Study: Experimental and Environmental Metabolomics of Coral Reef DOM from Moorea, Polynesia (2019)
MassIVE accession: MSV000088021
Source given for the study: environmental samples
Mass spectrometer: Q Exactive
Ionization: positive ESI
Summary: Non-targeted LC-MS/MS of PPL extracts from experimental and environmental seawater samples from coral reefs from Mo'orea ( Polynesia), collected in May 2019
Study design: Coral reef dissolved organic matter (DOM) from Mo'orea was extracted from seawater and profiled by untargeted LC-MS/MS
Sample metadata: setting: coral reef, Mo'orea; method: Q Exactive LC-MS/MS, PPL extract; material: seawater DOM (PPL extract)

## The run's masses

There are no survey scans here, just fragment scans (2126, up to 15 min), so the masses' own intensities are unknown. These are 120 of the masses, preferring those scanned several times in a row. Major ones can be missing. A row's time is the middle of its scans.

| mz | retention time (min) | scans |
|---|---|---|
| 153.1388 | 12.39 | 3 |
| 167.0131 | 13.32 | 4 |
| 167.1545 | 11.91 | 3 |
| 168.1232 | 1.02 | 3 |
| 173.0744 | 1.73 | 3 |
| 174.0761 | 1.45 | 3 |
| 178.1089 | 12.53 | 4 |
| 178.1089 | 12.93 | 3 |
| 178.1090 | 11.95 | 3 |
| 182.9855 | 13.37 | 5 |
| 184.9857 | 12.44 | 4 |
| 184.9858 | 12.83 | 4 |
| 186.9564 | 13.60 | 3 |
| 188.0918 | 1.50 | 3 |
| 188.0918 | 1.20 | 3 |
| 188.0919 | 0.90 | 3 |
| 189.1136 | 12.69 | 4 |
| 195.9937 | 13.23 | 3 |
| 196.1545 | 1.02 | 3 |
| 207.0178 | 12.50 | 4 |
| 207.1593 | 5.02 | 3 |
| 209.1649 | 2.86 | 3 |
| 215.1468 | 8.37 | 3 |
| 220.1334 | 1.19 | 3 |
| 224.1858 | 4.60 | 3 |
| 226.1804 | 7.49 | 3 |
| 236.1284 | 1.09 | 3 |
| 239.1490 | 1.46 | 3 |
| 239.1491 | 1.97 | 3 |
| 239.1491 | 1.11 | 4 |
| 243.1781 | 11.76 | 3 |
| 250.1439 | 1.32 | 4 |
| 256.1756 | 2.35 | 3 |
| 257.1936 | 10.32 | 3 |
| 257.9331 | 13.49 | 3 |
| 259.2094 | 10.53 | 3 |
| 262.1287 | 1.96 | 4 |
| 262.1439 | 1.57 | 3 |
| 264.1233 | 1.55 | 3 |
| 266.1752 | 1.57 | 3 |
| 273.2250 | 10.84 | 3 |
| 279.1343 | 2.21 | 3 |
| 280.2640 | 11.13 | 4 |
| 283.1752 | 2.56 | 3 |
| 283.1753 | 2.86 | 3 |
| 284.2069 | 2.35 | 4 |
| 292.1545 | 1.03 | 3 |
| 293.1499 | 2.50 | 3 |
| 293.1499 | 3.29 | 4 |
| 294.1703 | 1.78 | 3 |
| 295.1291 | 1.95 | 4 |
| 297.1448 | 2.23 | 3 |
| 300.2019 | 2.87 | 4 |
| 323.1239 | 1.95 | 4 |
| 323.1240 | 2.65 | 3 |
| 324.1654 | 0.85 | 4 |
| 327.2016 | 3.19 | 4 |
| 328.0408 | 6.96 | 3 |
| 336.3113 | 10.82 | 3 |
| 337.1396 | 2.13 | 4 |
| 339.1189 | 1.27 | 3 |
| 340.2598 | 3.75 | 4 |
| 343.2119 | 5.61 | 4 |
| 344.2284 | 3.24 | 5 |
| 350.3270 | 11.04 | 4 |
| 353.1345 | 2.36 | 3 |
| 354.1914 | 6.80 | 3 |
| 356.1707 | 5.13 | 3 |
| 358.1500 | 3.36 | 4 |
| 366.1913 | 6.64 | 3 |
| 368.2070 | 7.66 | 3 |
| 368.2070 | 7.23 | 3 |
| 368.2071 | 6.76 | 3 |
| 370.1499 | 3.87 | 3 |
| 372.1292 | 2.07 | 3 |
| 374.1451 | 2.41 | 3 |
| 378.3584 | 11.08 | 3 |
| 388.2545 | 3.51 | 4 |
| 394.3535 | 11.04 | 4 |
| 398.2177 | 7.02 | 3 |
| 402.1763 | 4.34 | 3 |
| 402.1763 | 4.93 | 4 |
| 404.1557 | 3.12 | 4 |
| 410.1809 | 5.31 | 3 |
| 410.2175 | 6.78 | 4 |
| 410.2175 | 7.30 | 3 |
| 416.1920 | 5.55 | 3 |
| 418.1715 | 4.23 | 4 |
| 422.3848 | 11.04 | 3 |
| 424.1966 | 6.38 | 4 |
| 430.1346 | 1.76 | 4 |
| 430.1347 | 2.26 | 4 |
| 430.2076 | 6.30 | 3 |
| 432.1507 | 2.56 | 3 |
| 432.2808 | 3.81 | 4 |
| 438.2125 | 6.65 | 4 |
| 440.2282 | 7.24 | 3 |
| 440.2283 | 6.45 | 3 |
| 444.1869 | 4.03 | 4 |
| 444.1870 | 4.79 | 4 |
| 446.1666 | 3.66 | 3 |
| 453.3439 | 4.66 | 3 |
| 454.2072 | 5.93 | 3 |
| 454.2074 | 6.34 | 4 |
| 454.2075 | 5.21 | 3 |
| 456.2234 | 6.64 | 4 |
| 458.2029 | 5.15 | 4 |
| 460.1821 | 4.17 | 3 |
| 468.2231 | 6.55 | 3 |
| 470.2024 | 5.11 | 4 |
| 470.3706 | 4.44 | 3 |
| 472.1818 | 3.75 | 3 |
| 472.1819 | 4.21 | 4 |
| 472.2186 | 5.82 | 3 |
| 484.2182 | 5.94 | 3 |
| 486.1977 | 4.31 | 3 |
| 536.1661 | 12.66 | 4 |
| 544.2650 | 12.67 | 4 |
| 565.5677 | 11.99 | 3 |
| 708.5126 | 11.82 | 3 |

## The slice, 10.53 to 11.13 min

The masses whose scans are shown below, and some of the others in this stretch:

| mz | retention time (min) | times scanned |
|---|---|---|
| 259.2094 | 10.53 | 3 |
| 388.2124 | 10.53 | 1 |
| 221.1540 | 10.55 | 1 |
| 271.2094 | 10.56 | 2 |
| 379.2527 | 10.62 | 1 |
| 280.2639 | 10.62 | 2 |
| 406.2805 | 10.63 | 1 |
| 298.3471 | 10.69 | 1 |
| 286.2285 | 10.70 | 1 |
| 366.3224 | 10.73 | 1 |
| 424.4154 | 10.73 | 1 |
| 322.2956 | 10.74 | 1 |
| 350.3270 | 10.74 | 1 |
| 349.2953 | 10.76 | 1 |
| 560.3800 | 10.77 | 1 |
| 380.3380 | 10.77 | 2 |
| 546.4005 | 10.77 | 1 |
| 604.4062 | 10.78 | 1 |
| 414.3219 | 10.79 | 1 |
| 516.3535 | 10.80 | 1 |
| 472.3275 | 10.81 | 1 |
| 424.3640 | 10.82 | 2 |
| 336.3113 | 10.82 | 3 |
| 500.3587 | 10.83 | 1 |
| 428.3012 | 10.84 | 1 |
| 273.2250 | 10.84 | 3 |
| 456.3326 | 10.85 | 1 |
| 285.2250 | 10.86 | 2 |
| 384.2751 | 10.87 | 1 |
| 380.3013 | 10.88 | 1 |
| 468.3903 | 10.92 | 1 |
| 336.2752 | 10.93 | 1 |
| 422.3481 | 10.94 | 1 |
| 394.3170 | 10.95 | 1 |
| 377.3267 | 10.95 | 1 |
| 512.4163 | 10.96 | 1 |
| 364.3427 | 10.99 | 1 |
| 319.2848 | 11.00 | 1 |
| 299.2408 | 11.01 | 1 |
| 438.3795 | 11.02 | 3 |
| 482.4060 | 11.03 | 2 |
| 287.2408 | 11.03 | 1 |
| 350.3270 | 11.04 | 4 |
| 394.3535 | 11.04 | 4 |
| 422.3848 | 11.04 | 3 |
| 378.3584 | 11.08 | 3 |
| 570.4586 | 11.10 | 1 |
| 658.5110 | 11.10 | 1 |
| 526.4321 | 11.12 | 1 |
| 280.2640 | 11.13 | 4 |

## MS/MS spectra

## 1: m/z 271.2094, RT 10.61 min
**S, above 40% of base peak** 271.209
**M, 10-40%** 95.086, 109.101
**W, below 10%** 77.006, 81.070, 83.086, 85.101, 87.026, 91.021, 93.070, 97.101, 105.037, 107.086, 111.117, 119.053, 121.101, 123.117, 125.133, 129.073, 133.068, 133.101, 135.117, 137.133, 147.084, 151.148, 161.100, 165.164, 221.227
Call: Ion C16H31OS+, likely [M+H]+ of C16H30OS; structure open. Confidence 0.88.
Peak formulas, by exact mass: 77.006: C2H5OS+; 81.070: C6H9+; 83.086: C6H11+; 85.101: C6H13+; 87.026: C4H7S+; 91.021: C3H7OS+; 93.070: C7H9+; 95.086: C7H11+; 97.101: C7H13+; 105.037: C4H9OS+; 107.086: C8H11+; 109.101: C8H13+; 111.117: C8H15+; 119.053: C5H11OS+; 121.101: C9H13+; 123.117: C9H15+; 125.133: C9H17+; 129.073: C7H13S+; 133.068: C6H13OS+; 133.101: C10H13+; 135.117: C10H15+; 137.133: C10H17+; 147.084: C7H15OS+; 151.148: C11H19+; 161.100: C8H17OS+; 165.164: C12H21+; 221.227: C16H29+ loss of H2OS; 271.209: precursor

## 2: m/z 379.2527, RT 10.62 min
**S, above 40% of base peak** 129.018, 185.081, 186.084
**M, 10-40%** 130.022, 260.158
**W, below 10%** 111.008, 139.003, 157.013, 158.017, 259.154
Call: Tentatively Tributyl citrate, CCCCOC(=O)CC(O)(CC(=O)OCCCC)C(=O)OCCCC (C18H32O7, [M+NH4]+). The selected precursor is its M+1 isotope peak. Confidence 0.68.

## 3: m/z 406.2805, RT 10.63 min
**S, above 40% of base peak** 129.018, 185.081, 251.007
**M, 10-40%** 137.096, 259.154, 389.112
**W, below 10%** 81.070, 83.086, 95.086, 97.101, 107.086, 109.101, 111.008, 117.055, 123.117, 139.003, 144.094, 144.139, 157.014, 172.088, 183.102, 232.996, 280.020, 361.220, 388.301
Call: Tentatively CCCCCCOC(=O)C(O)(CC(=O)OCCCC)CC(=O)OCCCC or a related isomer (C20H36O7, [M+NH4]+). Confidence 0.53. Likely class: Carboxylic acids and derivatives.
Peak formulas, by exact mass: 95.086: C7H11+; 109.101: C8H13+; 111.008: C5H3O3+; 117.055: C5H9O3+; 129.018: C5H5O4+; 137.096: C9H13O+; 157.014: C6H5O5+; 185.081: C9H13O4+; 259.154: C13H23O5+
Structure candidates for C20H36O7 [M+NH4]+, most likely first: CCCCCCOC(=O)C(O)(CC(=O)OCCCC)CC(=O)OCCCC: 0.25; CCCCCCOC(=O)CC(O)(CC(=O)OCCCC)C(=O)OCCCC (in silico): 0.10; something else: 0.65

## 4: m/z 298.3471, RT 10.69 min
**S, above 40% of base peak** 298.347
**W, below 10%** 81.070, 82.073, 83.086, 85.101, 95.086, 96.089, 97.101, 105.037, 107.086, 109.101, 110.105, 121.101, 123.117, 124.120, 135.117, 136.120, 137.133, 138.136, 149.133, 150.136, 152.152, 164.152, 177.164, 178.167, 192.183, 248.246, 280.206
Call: Ion formula probably C20H44N+.

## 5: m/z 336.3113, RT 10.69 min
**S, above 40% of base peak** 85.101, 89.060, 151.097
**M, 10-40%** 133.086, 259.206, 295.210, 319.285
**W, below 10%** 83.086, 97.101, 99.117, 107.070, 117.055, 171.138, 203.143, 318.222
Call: [M+NH4]+ of C18H38O4; probably Triethylene Glycol Monododecyl Ether, CCCCCCCCCCCCOCCOCCOCCO or a near isomer. Confidence 0.71. Likely class: Organooxygen compounds.
Peak formulas, by exact mass: 85.101: C6H13+; 99.117: C7H15+; 107.070: C4H11O3+; 151.097: C6H15O4+; 171.138: C10H19O2+; 319.285: C18H39O4+ loss of NH3

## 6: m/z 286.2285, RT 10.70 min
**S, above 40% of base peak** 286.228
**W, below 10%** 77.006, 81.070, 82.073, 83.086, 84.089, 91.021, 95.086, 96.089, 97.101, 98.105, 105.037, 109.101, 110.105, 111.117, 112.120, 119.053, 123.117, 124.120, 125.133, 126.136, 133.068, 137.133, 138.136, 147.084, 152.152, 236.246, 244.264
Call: Ion formula probably C17H33OS+. The selected precursor is its M+1 isotope peak. Confidence 0.58.

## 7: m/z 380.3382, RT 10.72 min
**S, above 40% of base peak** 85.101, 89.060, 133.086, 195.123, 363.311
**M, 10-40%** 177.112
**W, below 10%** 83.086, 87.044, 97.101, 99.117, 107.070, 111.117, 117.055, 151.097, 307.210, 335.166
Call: Precursor loses NH3 to 363.311. Low-mass fragments fit 151.097 C6H15O4+, 133.086 C6H13O3+, 117.055 C5H9O3+, 107.070 C4H11O3+, 97.101 C7H13+, 89.060 C4H9O2+, 85.101 C6H13+. Possible markers: 133.086 (polyethylene glycol unit), 89.060 (polyethylene glycol unit). Formula: undetermined. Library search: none.

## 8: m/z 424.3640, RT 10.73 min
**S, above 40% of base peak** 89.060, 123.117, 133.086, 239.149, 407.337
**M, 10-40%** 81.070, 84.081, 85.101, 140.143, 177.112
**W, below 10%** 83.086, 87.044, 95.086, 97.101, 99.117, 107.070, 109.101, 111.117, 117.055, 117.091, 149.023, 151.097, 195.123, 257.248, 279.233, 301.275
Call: [M+NH4]+ of C22H46O6; probably Laureth-5, CCCCCCCCCCCCOCCOCCOCCOCCOCCO or a near isomer. Confidence 0.79. Likely class: Organooxygen compounds.
Peak formulas, by exact mass: 81.070: C6H9+; 83.086: C6H11+; 85.101: C6H13+; 95.086: C7H11+; 97.101: C7H13+; 99.117: C7H15+; 111.117: C8H15+; 123.117: C9H15+; 151.097: C6H15O4+; 195.123: C8H19O5+; 239.149: C10H23O6+; 407.337: C22H47O6+ loss of NH3

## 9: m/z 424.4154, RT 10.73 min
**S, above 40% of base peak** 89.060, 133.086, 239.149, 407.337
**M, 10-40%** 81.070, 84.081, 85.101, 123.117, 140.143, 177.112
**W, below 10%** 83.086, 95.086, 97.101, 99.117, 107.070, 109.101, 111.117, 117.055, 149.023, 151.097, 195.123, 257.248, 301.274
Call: Ion formula probably C27H54NO2+. Confidence 0.56.
Peak formulas, by exact mass: 81.070: C6H9+; 83.086: C6H11+; 84.081: C5H10N+; 85.101: C6H13+; 95.086: C7H11+; 97.101: C7H13+; 99.117: C7H15+; 111.117: C8H15+; 123.117: C9H15+; 140.143: C9H18N+

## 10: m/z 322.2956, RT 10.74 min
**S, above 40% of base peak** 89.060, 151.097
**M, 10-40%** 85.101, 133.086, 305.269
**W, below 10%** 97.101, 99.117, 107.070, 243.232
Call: Tentatively 2-[2-(2-undecoxyethoxy)ethoxy]ethanol, CCCCCCCCCCCOCCOCCOCCO or a related isomer (C17H36O4, [M+NH4]+). Confidence 0.69.
Peak formulas, by exact mass: 85.101: C6H13+; 107.070: C4H11O3+; 151.097: C6H15O4+; 305.269: C17H37O4+ loss of NH3

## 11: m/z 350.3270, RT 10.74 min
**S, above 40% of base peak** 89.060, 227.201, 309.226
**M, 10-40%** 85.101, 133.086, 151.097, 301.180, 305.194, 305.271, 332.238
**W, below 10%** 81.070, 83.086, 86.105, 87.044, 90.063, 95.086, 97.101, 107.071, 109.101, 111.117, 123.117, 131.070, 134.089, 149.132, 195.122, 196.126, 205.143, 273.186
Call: Ion formula probably C19H44NO4+.

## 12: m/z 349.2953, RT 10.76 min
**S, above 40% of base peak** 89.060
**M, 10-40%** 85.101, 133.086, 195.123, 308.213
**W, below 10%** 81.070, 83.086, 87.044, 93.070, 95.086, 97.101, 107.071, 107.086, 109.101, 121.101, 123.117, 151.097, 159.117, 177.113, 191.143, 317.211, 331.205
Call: Tentatively 2-[2-[2-(2-undecoxyethoxy)ethoxy]ethoxy]ethanol, CCCCCCCCCCCOCCOCCOCCOCCO or a related isomer (C19H40O5, [M+H]+). Confidence 0.54. Likely class: Organooxygen compounds.
Peak formulas, by exact mass: 83.086: C6H11+; 85.101: C6H13+; 107.071: C4H11O3+; 151.097: C6H15O4+; 195.123: C8H19O5+

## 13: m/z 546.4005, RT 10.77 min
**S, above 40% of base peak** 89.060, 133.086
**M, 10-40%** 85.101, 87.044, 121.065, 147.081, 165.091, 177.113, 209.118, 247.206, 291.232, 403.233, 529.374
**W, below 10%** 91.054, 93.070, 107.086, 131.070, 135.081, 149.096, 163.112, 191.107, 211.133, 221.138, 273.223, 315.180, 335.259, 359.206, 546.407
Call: Tentatively CCCCCCCCCc1ccc(OCCOCCOCCOCCOCCOCCOCCO)cc1 or a related isomer (C29H52O8, [M+NH4]+). Confidence 0.52. Likely class: Benzene and substituted derivatives.
Peak formulas, by exact mass: 85.101: C6H13+; 87.044: C4H7O2+; 93.070: C7H9+; 121.065: C8H9O+; 135.081: C9H11O+; 147.081: C10H11O+; 149.096: C10H13O+; 163.112: C11H15O+; 165.091: C10H13O2+; 191.107: C12H15O2+; 209.118: C12H17O3+; 247.206: C17H27O+; 291.232: C19H31O2+; 315.180: C16H27O6+; 403.233: C20H35O8+; 529.374: C29H53O8+ loss of NH3; 546.407: precursor
Structure candidates for C29H52O8 [M+NH4]+, most likely first: CCCCCCCCCc1ccc(OCCOCCOCCOCCOCCOCCOCCO)cc1: 0.22; CCCCCCC(C)(C)c1ccc(OCCOCCOCCOCCOCCOCCOCCO)cc1: 0.18; something else: 0.60

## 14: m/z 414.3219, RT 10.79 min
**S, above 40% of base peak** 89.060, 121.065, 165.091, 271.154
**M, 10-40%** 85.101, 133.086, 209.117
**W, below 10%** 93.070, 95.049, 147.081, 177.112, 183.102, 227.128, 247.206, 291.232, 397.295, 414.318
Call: Ion C23H44NO5+, likely [M+NH4]+ of C23H40O5; structure open. Confidence 1.00.
Peak formulas, by exact mass: 85.101: C6H13+; 93.070: C7H9+; 121.065: C8H9O+; 147.081: C10H11O+; 165.091: C10H13O2+; 183.102: C10H15O3+; 209.117: C12H17O3+; 271.154: C14H23O5+; 397.295: C23H41O5+ loss of NH3; 414.318: precursor

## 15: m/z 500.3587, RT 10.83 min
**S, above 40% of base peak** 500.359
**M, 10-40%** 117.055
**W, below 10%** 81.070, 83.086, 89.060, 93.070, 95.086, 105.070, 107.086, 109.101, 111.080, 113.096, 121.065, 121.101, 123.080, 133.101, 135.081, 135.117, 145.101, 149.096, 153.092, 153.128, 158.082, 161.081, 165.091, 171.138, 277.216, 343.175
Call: Ion formula probably C27H50NO7+. Confidence 0.81.
Peak formulas, by exact mass: 81.070: C6H9+; 83.086: C6H11+; 93.070: C7H9+; 95.086: C7H11+; 105.070: C8H9+; 107.086: C8H11+; 109.101: C8H13+; 111.080: C7H11O+; 113.096: C7H13O+; 117.055: C5H9O3+; 121.065: C8H9O+; 121.101: C9H13+; 123.080: C8H11O+; 133.101: C10H13+; 135.081: C9H11O+; 135.117: C10H15+; 145.101: C11H13+; 149.096: C10H13O+; 153.092: C9H13O2+; 153.128: C10H17O+; 158.082: C7H12NO3+; 161.081: C7H13O4+; 165.091: C10H13O2+; 171.138: C10H19O2+; 277.216: C18H29O2+; 343.175: C17H27O7+; 500.359: precursor

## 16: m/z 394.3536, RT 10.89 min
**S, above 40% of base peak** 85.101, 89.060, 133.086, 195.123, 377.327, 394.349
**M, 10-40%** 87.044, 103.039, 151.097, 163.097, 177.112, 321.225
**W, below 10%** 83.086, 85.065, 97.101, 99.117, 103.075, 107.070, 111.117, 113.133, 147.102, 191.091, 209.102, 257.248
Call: Precursor loses NH3 to 377.327. Low-mass fragments fit 163.097 C7H15O4+, 151.097 C6H15O4+, 147.102 C7H15O3+, 133.086 C6H13O3+, 107.070 C4H11O3+, 103.075 C5H11O2+, 103.039 C4H7O3+, 89.060 C4H9O2+, 87.044 C4H7O2+, 85.101 C6H13+. Possible markers: 133.086 (polyethylene glycol unit), 89.060 (polyethylene glycol unit). Formula: undetermined. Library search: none.

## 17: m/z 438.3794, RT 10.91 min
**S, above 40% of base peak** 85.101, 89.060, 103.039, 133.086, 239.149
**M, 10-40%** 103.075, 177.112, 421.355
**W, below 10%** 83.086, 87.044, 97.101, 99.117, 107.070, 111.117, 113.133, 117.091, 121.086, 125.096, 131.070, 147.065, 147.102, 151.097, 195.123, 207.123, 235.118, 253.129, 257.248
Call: Ion C23H52NO6+, likely [M+NH4]+ of C23H48O6; structure open. Confidence 0.79. Likely class: Organooxygen compounds.
Peak formulas, by exact mass: 83.086: C6H11+; 85.101: C6H13+; 87.044: C4H7O2+; 97.101: C7H13+; 99.117: C7H15+; 103.039: C4H7O3+; 103.075: C5H11O2+; 111.117: C8H15+; 121.086: C5H13O3+; 131.070: C6H11O3+; 147.065: C6H11O4+; 151.097: C6H15O4+; 195.123: C8H19O5+; 207.123: C9H19O5+; 239.149: C10H23O6+
Structure candidates for C23H48O6 [M+NH4]+, most likely first: 2-[2-[2-[2-(2-tridecoxyethoxy)ethoxy]ethoxy]ethoxy]ethanol, CCCCCCCCCCCCCOCCOCCOCCOCCOCCO: 0.38; something else: 0.62

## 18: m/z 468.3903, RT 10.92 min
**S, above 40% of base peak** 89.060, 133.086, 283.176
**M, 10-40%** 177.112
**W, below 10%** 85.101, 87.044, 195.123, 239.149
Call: Ion C24H54NO7+, likely [M+NH4]+ of C24H50O7; structure open. Confidence 0.84. Likely class: Organooxygen compounds.
Peak formulas, by exact mass: 195.123: C8H19O5+; 239.149: C10H23O6+; 283.176: C12H27O7+
Structure candidates for C24H50O7 [M+NH4]+, most likely first: Hexaethylene glycol monododecyl ether, CCCCCCCCCCCCOCCOCCOCCOCCOCCOCCO: 0.38; CCCCCCCCCCC(C)OCCOCCOCCOCCOCCOCCO (in silico): 0.05; something else: 0.57

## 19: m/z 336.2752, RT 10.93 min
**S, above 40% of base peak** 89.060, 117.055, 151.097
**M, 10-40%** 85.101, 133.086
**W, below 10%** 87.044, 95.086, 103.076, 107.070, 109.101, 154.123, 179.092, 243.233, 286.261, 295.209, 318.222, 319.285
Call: Formula candidates: C17H38NO5+, score 0.85. Assuming C17H38NO5+: peaks explained: 179.092 C7H15O5+, 151.097 C6H15O4+, 117.055 C5H9O3+, 107.070 C4H11O3+, 103.076 C5H11O2+, 85.101 C6H13+. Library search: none.

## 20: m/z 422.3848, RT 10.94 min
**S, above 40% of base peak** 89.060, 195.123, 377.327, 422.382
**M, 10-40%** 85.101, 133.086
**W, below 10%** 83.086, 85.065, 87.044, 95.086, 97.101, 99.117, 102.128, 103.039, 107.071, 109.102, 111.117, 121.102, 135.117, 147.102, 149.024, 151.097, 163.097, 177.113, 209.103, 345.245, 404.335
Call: Precursor loses C2H7N to 377.327. Low-mass fragments fit 151.097 C6H15O4+, 133.086 C6H13O3+, 102.128 C6H16N+, 89.060 C4H9O2+, 85.101 C6H13+. Possible markers: 133.086 (polyethylene glycol unit), 89.060 (polyethylene glycol unit). Formula: undetermined. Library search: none.

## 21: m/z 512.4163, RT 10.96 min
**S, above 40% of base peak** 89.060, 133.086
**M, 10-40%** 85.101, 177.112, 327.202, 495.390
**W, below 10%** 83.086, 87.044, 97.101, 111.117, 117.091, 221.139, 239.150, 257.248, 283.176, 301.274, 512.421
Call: [M+NH4]+ of C26H54O8; probably Dodecylheptaglycol, CCCCCCCCCCCCOCCOCCOCCOCCOCCOCCOCCO or a near isomer. Confidence 0.70. Likely class: Organooxygen compounds.
Peak formulas, by exact mass: 85.101: C6H13+; 87.044: C4H7O2+; 89.060: C4H9O2+; 97.101: C7H13+; 117.091: C6H13O2+; 133.086: C6H13O3+; 177.112: C8H17O4+; 257.248: C16H33O2+; 327.202: C14H31O8+; 495.390: C26H55O8+ loss of NH3; 512.421: precursor

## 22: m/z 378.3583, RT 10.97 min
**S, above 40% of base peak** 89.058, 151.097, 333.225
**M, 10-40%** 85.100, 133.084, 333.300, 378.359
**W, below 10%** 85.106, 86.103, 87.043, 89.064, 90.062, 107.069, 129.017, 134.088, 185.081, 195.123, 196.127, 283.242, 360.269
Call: Ion formula probably C21H48NO4+. This scan alone may not settle the call.

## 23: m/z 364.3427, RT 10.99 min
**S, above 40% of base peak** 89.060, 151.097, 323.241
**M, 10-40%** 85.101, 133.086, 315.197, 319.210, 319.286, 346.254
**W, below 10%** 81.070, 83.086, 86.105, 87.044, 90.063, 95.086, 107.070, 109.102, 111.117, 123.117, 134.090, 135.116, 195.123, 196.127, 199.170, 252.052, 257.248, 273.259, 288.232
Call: Tentatively 2-[2-(2-tetradecoxyethoxy)ethoxy]ethanol, CCCCCCCCCCCCCCOCCOCCOCCO or a related isomer (C20H42O4, [M+NH4]+). Confidence 0.51.
Peak formulas, by exact mass: 85.101: C6H13+; 95.086: C7H11+; 107.070: C4H11O3+; 151.097: C6H15O4+; 199.170: C12H23O2+
Structure candidates for C20H42O4 [M+NH4]+, most likely first: 2-[2-(2-tetradecoxyethoxy)ethoxy]ethanol, CCCCCCCCCCCCCCOCCOCCOCCO: 0.22; something else: 0.78

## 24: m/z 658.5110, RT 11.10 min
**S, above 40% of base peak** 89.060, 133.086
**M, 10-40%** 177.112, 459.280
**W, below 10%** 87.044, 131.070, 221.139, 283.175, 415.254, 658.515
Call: Ion C33H72NO11+, likely [M+NH4]+ of C33H68O11; structure open. Confidence 0.78. Likely class: Organooxygen compounds.
Peak formulas, by exact mass: 87.044: C4H7O2+; 89.060: C4H9O2+; 133.086: C6H13O3+; 177.112: C8H17O4+; 221.139: C10H21O5+; 459.280: C20H43O11+; 658.515: precursor
Structure candidates for C33H68O11 [M+NH4]+, most likely first: C13-Alcohol-10-ethoxylate, CCCCCCCCCCCCCOCCOCCOCCOCCOCCOCCOCCOCCOCCOCCO: 0.23; CCCCCCCCCCCC(C)OCCOCCOCCOCCOCCOCCOCCOCCOCCOCCO: 0.20; CC(C)CCCCCCCCCCOCCOCCOCCOCCOCCOCCOCCOCCOCCOCCO: 0.05; something else: 0.52

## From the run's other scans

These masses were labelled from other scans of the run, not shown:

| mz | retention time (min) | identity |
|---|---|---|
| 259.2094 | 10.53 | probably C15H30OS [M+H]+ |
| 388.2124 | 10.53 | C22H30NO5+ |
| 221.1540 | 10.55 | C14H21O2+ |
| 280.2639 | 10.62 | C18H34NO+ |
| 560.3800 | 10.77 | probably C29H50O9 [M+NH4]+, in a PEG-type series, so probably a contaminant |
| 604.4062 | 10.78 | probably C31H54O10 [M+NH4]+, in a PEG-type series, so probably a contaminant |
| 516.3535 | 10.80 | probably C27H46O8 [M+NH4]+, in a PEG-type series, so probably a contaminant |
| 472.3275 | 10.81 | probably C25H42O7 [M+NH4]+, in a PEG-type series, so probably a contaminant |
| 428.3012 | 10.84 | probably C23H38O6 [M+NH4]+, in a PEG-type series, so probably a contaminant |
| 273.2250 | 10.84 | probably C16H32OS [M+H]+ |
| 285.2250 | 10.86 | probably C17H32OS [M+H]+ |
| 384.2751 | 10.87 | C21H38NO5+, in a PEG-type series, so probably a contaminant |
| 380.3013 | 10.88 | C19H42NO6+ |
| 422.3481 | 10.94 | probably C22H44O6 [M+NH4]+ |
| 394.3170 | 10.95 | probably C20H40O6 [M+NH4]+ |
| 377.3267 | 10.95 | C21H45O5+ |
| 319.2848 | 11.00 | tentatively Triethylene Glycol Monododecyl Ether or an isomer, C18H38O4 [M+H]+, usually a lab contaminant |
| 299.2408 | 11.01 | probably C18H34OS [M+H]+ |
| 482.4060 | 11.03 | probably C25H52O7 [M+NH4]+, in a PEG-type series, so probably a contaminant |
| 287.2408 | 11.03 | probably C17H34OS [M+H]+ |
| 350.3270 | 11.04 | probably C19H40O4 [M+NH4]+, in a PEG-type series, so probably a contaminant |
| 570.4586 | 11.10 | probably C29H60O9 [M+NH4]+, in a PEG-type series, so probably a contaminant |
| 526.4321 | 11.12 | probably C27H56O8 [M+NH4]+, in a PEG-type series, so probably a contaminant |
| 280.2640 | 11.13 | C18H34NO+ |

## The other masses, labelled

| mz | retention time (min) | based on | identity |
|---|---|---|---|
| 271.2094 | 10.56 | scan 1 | probably C16H30OS [M+H]+ |
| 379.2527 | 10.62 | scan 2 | perhaps an isotope peak of C18H36NO7+ |
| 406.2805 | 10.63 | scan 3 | tentatively CCCCCCOC(=O)C(O)(CC(=O)OCCCC)CC(=O)OCCCC or an isomer, C20H36O7 [M+NH4]+, usually a lab contaminant |
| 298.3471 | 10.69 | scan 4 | tentatively C20H44N+ |
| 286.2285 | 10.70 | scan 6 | perhaps an isotope peak of C17H33OS+ |
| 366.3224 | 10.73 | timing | probably [M+NH4]+ of the molecule that gives 349.2953 (C19H40O5), usually a lab contaminant |
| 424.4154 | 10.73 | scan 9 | tentatively C27H54NO2+ |
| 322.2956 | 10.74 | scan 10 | tentatively 2-[2-(2-undecoxyethoxy)ethoxy]ethanol or an isomer, C17H36O4 [M+NH4]+, usually a lab contaminant |
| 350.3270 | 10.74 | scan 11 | tentatively C19H44NO4+, in a PEG-type series, so probably a contaminant |
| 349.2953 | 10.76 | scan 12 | tentatively 2-[2-[2-(2-undecoxyethoxy)ethoxy]ethoxy]ethanol or an isomer, C19H40O5 [M+H]+, usually a lab contaminant |
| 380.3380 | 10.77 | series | probably a PEG-type polymer or detergent, in a series with steps of C2H4O |
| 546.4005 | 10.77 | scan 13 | tentatively CCCCCCCCCc1ccc(OCCOCCOCCOCCOCCOCCOCCO)cc1 or an isomer, C29H52O8 [M+NH4]+, usually a lab contaminant |
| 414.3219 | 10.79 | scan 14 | probably C23H40O5 [M+NH4]+ |
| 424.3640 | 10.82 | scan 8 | likely Laureth-5 or an isomer, C22H46O6 [M+NH4]+, usually a lab contaminant |
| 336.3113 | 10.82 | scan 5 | likely Triethylene Glycol Monododecyl Ether or an isomer, C18H38O4 [M+NH4]+, usually a lab contaminant |
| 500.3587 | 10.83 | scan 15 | tentatively C27H50NO7+ |
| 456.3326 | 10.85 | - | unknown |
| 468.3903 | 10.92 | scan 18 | probably C24H50O7 [M+NH4]+, in a PEG-type series, so probably a contaminant |
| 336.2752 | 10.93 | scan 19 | unknown |
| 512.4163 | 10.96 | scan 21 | likely Dodecylheptaglycol or an isomer, C26H54O8 [M+NH4]+, usually a lab contaminant |
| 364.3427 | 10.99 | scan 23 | tentatively 2-[2-(2-tetradecoxyethoxy)ethoxy]ethanol or an isomer, C20H42O4 [M+NH4]+, usually a lab contaminant |
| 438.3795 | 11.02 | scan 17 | probably C23H48O6 [M+NH4]+, in a PEG-type series, so probably a contaminant |
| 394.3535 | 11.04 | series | probably a PEG-type polymer or detergent, in a series with steps of C2H4O |
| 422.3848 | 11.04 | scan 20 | unknown |
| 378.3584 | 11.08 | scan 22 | tentatively C21H48NO4+ |
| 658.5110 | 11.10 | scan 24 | probably C33H68O11 [M+NH4]+ |

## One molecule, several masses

- At 10.76 min, 2 masses probably come from one molecule, tentatively 2-[2-[2-(2-undecoxyethoxy)ethoxy]ethoxy]ethanol or an isomer (C19H40O5), usually a lab contaminant: 349.2953 [M+H]+ and 366.3224 [M+NH4]+.